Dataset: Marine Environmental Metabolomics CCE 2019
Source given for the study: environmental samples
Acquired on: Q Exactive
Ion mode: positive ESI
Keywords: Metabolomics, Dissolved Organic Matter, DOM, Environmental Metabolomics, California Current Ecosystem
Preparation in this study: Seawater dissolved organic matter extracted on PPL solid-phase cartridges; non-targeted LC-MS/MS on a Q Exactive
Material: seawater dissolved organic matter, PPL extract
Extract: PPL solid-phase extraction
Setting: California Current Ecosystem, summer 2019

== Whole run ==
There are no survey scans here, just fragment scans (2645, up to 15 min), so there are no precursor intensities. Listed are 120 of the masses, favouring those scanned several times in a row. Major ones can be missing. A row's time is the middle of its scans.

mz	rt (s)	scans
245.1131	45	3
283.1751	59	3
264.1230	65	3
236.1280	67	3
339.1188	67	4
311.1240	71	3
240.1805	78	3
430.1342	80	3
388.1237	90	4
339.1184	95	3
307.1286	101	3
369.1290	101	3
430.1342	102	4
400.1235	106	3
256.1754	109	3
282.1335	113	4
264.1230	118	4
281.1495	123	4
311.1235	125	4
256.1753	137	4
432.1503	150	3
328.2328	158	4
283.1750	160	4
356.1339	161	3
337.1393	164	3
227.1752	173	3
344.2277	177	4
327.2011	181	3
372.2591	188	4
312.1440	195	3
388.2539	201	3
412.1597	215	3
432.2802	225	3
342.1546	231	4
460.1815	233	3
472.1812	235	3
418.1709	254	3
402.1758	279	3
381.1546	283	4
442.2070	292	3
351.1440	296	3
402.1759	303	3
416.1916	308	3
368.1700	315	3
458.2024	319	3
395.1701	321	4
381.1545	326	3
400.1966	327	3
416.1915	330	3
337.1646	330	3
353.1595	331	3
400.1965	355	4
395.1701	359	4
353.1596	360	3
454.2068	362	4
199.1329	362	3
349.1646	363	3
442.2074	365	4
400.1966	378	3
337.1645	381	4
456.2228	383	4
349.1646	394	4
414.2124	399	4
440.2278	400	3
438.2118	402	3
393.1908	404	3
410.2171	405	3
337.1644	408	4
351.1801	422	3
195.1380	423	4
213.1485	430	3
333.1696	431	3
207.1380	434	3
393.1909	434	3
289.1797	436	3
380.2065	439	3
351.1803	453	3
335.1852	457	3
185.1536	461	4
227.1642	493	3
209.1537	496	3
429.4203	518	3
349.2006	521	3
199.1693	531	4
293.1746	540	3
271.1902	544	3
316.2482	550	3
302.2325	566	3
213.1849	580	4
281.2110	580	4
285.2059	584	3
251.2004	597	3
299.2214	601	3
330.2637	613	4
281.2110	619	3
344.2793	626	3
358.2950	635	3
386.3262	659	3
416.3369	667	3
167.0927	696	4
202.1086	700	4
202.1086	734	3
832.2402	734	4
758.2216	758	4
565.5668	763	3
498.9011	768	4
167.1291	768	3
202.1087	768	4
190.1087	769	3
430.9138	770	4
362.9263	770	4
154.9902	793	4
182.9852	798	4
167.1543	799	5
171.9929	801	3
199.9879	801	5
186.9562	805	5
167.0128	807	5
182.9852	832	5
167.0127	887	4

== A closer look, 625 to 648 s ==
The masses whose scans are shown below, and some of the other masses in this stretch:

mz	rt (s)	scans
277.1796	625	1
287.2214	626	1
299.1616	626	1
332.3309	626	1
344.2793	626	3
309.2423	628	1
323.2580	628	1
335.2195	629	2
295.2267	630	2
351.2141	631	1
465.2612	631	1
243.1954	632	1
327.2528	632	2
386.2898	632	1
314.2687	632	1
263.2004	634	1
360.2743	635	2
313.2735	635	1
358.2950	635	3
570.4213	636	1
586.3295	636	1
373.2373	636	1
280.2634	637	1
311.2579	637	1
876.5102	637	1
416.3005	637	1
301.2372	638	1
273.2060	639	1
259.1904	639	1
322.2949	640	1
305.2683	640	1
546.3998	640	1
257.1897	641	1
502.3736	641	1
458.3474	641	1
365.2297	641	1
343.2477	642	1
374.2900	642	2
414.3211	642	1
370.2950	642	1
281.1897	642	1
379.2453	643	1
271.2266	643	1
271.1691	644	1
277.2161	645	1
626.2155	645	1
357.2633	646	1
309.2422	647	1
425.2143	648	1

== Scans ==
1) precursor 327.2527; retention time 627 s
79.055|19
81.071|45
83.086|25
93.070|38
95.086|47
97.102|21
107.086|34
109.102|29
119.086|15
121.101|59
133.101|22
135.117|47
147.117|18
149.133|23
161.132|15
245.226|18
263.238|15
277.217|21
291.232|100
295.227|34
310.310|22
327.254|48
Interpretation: Assigned ions: 291.232 C19H31O2+, 135.117 C10H15+. The ion is C19H35O4+.

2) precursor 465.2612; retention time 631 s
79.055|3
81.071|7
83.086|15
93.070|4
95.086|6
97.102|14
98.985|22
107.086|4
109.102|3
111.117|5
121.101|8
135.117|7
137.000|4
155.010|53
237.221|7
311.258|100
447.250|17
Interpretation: Ion formula probably C22H42O8P+.

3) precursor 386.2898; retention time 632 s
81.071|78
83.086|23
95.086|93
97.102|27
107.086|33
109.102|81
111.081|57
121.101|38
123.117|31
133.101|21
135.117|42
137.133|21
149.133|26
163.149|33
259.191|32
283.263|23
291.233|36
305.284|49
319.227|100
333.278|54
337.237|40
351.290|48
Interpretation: Ion formula probably C21H40NO5+.
Candidates, with the chance of each:
  Carboprost, CCCCCC(C)(O)C=CC1C(O)CC(O)C1CC=CCCCC(=O)O as [M+NH4]+, p=0.25
  Mycestericin E, CCCCCCC(=O)CCCCCCC=CCCC(O)C(N)(CO)C(=O)O as [M+H]+, p=0.03
  other, p=0.72

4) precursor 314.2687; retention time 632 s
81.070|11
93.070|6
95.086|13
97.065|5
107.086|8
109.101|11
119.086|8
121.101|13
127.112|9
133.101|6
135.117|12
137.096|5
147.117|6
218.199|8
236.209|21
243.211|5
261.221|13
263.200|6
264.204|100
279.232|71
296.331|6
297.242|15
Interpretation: Ion C18H36NO3+, likely [M+NH4]+ of C18H32O3; structure open.

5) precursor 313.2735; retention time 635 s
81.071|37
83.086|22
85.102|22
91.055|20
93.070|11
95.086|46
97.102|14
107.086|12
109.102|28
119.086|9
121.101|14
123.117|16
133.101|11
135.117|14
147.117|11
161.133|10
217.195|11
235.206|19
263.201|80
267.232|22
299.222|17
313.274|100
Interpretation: The ion is C19H37O3+.

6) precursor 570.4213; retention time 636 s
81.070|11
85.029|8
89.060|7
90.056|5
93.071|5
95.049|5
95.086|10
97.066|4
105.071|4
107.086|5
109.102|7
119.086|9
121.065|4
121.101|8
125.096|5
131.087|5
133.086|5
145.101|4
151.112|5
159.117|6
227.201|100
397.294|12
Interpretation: Peaks explained: 227.201 C14H27O2+, 119.086 C9H11+, 109.102 C8H13+, 95.086 C7H11+, 85.029 C4H5O2+, 81.070 C6H9+. Ion C28H60NO10+, likely [M+NH4]+ of C28H56O10; structure open.
Candidates for C28H56O10 [M+NH4]+, with the chance of each:
  CCCCCCCCCCCC(=O)OCCOCCOCCOCCOCCOCCOCCOCCO, p=0.49
  other, p=0.51

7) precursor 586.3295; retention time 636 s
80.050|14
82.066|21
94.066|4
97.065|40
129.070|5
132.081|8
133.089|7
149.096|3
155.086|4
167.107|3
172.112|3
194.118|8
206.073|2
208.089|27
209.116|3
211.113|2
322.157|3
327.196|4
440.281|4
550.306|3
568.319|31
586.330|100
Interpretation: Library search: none. No formula scored well. Fragments with one fitting formula: 132.081 C9H10N+, 129.070 C10H9+, 97.065 C6H9O+, 82.066 C5H8N+, 80.050 C5H6N+.

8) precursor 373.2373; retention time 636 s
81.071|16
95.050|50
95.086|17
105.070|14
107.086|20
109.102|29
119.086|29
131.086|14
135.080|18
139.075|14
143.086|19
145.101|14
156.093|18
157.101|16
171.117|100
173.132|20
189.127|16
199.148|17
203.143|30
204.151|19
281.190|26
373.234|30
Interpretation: Fragments: 281.190 C20H25O+, 203.143 C14H19O+, 171.117 C13H15+, 119.086 C9H11+, 109.102 C8H13+, 95.050 C6H7O+. The ion is C23H33O4+.

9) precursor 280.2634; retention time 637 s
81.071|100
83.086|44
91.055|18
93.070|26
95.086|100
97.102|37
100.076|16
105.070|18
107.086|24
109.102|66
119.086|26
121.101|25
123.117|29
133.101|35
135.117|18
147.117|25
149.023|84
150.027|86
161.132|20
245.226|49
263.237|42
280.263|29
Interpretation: Tentatively the lipid FA 18:2 amide (C18H33NO, [M+H]+).

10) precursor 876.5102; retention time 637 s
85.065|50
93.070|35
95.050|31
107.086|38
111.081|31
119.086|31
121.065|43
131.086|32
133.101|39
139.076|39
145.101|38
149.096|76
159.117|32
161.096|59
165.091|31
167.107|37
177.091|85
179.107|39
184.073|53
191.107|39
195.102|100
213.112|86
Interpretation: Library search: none. No formula scored well. Fragments with one fitting formula: 161.096 C11H13O+, 149.096 C10H13O+, 121.065 C8H9O+, 107.086 C8H11+, 85.065 C5H9O+.

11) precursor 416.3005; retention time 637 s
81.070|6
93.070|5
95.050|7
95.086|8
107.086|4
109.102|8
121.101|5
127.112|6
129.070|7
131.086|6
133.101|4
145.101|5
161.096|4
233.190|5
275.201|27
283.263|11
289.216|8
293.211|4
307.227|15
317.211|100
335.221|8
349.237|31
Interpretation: Peaks explained: 317.211 C20H29O3+, 307.227 C19H31O3+, 283.263 C18H35O2+, 95.086 C7H11+. Ion C22H42NO6+, likely [M+NH4]+ of C22H38O6; structure open.

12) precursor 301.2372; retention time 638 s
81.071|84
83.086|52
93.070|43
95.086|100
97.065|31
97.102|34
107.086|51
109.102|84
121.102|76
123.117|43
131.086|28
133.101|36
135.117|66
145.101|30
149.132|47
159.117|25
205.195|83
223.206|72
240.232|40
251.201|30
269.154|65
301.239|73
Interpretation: Assigned product ions: 205.195 C15H25+, 109.102 C8H13+, 95.086 C7H11+, 81.071 C6H9+. Ion C17H33O4+, likely [M+H]+ of C17H32O4; structure open.

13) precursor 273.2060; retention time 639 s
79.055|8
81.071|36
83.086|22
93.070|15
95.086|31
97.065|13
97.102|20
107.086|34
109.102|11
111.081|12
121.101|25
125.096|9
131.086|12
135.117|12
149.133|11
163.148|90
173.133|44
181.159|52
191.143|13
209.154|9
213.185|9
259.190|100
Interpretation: Ion C15H29O4+, likely [M+H]+ of C15H28O4; structure open. Likely class: Fatty Acyls.
Candidates for C15H28O4 [M+H]+, with the chance of each:
  Dimethyl brassylate, COC(=O)CCCCCCCCCCCC(=O)OC, p=0.15
  other, p=0.85

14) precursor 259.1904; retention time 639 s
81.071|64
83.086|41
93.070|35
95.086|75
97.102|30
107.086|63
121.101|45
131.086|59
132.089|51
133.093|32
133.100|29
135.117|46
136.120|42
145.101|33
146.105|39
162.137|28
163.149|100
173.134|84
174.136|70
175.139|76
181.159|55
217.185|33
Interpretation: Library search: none. No formula scored well. Fragments with one fitting formula: 174.136 C6H16N5O+, 97.102 C7H13+, 95.086 C7H11+, 83.086 C6H11+, 81.071 C6H9+.

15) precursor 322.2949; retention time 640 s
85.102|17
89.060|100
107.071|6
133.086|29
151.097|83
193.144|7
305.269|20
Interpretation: [M+NH4]+ of C17H36O4; a weak lead is 2-[2-(2-undecoxyethoxy)ethoxy]ethanol, CCCCCCCCCCCOCCOCCOCCO or something close to it.

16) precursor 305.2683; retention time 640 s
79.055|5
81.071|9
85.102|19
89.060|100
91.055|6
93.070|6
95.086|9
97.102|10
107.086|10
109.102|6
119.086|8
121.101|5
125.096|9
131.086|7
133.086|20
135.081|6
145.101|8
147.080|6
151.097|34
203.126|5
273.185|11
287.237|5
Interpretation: Appears at about the same time as scan 15, and together they fit one molecule, C17H36O4, as [M+NH4]+ there and [M+H]+ here. [M+H]+ of C17H36O4; a weak lead is 2-[2-(2-undecoxyethoxy)ethoxy]ethanol, CCCCCCCCCCCOCCOCCOCCO or something close to it.

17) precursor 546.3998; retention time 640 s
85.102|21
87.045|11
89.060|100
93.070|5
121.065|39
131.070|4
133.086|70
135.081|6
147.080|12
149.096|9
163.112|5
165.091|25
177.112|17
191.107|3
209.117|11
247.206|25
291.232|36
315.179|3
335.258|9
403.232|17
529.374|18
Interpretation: [M+NH4]+ of C29H52O8; a weak lead is CCCCCCCCCc1ccc(OCCOCCOCCOCCOCCOCCOCCO)cc1 or something close to it.
Candidates for C29H52O8 [M+NH4]+, with the chance of each:
  CCCCCCCCCc1ccc(OCCOCCOCCOCCOCCOCCOCCO)cc1, p=0.22
  CCCCCCC(C)(C)c1ccc(OCCOCCOCCOCCOCCOCCOCCO)cc1, p=0.18
  other, p=0.60

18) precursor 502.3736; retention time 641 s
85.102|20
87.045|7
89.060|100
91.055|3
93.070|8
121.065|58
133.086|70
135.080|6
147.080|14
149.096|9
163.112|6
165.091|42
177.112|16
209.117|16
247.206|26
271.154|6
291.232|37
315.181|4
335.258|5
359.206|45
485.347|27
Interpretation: Assigned product ions: 247.206 C17H27O+, 165.091 C10H13O2+, 121.065 C8H9O+, 85.102 C6H13+. Ion C27H52NO7+, likely [M+NH4]+ of C27H48O7; structure open.
Candidates for C27H48O7 [M+NH4]+, with the chance of each:
  CCCCCCC(C)(C)c1ccc(OCCOCCOCCOCCOCCOCCO)cc1, p=0.21
  CCCCCCCCCc1ccc(OCCOCCOCCOCCOCCOCCO)cc1, p=0.14
  other, p=0.65

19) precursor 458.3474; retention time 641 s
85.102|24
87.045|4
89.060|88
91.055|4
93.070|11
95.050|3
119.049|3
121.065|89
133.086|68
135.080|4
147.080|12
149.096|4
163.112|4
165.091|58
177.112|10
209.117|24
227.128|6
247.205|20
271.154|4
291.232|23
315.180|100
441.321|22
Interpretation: Fragments: 209.117 C12H17O3+, 165.091 C10H13O2+, 121.065 C8H9O+. The ion is C25H48NO6+. Likely class: Benzene and substituted derivatives.

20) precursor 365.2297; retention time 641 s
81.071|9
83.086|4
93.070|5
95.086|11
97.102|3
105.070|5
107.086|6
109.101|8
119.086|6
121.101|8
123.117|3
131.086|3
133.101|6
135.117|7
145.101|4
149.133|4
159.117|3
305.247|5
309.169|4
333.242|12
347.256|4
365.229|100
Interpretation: Ion C19H34NaO5+, likely [M+Na]+ of C19H34O5; structure open. This ion alone may not settle the call.

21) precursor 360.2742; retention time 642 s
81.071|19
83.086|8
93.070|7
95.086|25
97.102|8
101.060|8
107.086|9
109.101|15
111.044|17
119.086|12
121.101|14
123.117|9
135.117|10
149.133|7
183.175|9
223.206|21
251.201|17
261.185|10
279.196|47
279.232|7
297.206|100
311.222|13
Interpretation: Assigned product ions: 297.206 C17H29O4+, 279.196 C17H27O3+, 223.206 C15H27O+, 95.086 C7H11+. The ion is C19H38NO5+.

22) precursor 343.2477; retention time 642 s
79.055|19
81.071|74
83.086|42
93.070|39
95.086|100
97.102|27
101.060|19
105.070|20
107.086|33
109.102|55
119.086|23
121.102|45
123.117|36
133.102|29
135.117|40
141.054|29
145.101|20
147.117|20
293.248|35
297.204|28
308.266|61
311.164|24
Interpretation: Elutes with scan 20, and together they fit one molecule, C19H34O5, as [M+Na]+ there and [M+H]+ here. So this ion is probably C19H35O5+.

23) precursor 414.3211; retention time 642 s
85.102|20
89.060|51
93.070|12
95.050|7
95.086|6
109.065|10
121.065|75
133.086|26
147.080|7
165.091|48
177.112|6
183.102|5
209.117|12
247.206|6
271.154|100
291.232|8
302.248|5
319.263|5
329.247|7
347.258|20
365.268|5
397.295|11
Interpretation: Peaks explained: 271.154 C14H23O5+, 165.091 C10H13O2+, 121.065 C8H9O+. Ion C23H44NO5+, likely [M+NH4]+ of C23H40O5; structure open.

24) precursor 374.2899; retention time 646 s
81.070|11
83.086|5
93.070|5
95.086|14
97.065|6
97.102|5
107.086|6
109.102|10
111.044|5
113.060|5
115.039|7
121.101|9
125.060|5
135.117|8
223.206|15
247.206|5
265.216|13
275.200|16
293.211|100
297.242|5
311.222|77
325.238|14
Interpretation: Assigned ions: 325.238 C19H33O4+, 275.200 C18H27O2+, 223.206 C15H27O+, 109.102 C8H13+, 95.086 C7H11+, 81.070 C6H9+. Ion C20H40NO5+, likely [M+NH4]+ of C20H36O5; structure open.

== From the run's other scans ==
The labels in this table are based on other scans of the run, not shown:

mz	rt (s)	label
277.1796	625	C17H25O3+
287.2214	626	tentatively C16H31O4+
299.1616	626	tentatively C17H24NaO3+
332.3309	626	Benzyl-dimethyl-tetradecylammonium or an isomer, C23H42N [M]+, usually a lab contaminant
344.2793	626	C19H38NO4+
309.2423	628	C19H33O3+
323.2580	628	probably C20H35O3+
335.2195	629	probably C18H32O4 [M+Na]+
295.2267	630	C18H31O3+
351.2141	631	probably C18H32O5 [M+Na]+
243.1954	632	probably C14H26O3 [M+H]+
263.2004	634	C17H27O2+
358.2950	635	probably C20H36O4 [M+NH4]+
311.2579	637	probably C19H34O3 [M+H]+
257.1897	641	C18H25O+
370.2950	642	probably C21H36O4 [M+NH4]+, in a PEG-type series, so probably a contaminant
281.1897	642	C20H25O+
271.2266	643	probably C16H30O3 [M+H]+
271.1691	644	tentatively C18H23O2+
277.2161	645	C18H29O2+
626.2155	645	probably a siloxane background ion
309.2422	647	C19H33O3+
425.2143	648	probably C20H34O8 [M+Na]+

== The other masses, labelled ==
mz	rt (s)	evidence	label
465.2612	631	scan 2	tentatively C22H42O8P+
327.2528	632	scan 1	C19H35O4+
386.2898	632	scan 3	tentatively C21H40NO5+
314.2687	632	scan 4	probably C18H32O3 [M+NH4]+
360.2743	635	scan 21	C19H38NO5+
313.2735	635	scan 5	C19H37O3+
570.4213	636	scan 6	probably C28H56O10 [M+NH4]+
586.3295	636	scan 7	unassigned
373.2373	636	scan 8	C23H33O4+
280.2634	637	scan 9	tentatively FA 18:2 amide, C18H33NO [M+H]+
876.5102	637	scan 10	unassigned
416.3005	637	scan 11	probably C22H38O6 [M+NH4]+
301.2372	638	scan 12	probably C17H32O4 [M+H]+
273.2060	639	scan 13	probably C15H28O4 [M+H]+
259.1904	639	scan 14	unassigned
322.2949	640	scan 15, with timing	probably [M+NH4]+ of the molecule that gives 305.2683 (tentatively 2-[2-(2-undecoxyethoxy)ethoxy]ethanol or an isomer), usually a lab contaminant
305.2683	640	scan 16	tentatively 2-[2-(2-undecoxyethoxy)ethoxy]ethanol or an isomer, C17H36O4 [M+H]+, usually a lab contaminant
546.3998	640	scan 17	tentatively CCCCCCCCCc1ccc(OCCOCCOCCOCCOCCOCCOCCO)cc1 or an isomer, C29H52O8 [M+NH4]+, usually a lab contaminant
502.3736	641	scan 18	probably C27H48O7 [M+NH4]+, in a PEG-type series, so probably a contaminant
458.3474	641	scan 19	C25H48NO6+, in a PEG-type series, so probably a contaminant
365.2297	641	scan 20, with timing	probably [M+Na]+ of the molecule that gives 343.2477 (C19H34O5)
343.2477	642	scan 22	probably C19H34O5 [M+H]+
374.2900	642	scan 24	probably C20H36O5 [M+NH4]+, in a PEG-type series, so probably a contaminant
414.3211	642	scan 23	probably C23H40O5 [M+NH4]+, in a PEG-type series, so probably a contaminant
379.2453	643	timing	probably [M+Na]+ of the molecule that gives 374.2900 (C20H36O5), in a PEG-type series, so probably a contaminant
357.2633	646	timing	probably [M+H]+ of the molecule that gives 374.2900 (C20H36O5), in a PEG-type series, so probably a contaminant

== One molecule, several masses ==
- At 640 s, 2 masses probably come from one molecule, tentatively 2-[2-(2-undecoxyethoxy)ethoxy]ethanol or an isomer (C17H36O4), usually a lab contaminant: 305.2683 [M+H]+ and 322.2949 [M+NH4]+.
- At 642 s, 2 masses probably come from one molecule, C19H34O5: 343.2477 [M+H]+ and 365.2297 [M+Na]+.
- At 642 s, 3 masses probably come from one molecule, C20H36O5, in a PEG-type series, so probably a contaminant: 374.2900 [M+NH4]+, 357.2633 [M+H]+ and 379.2453 [M+Na]+.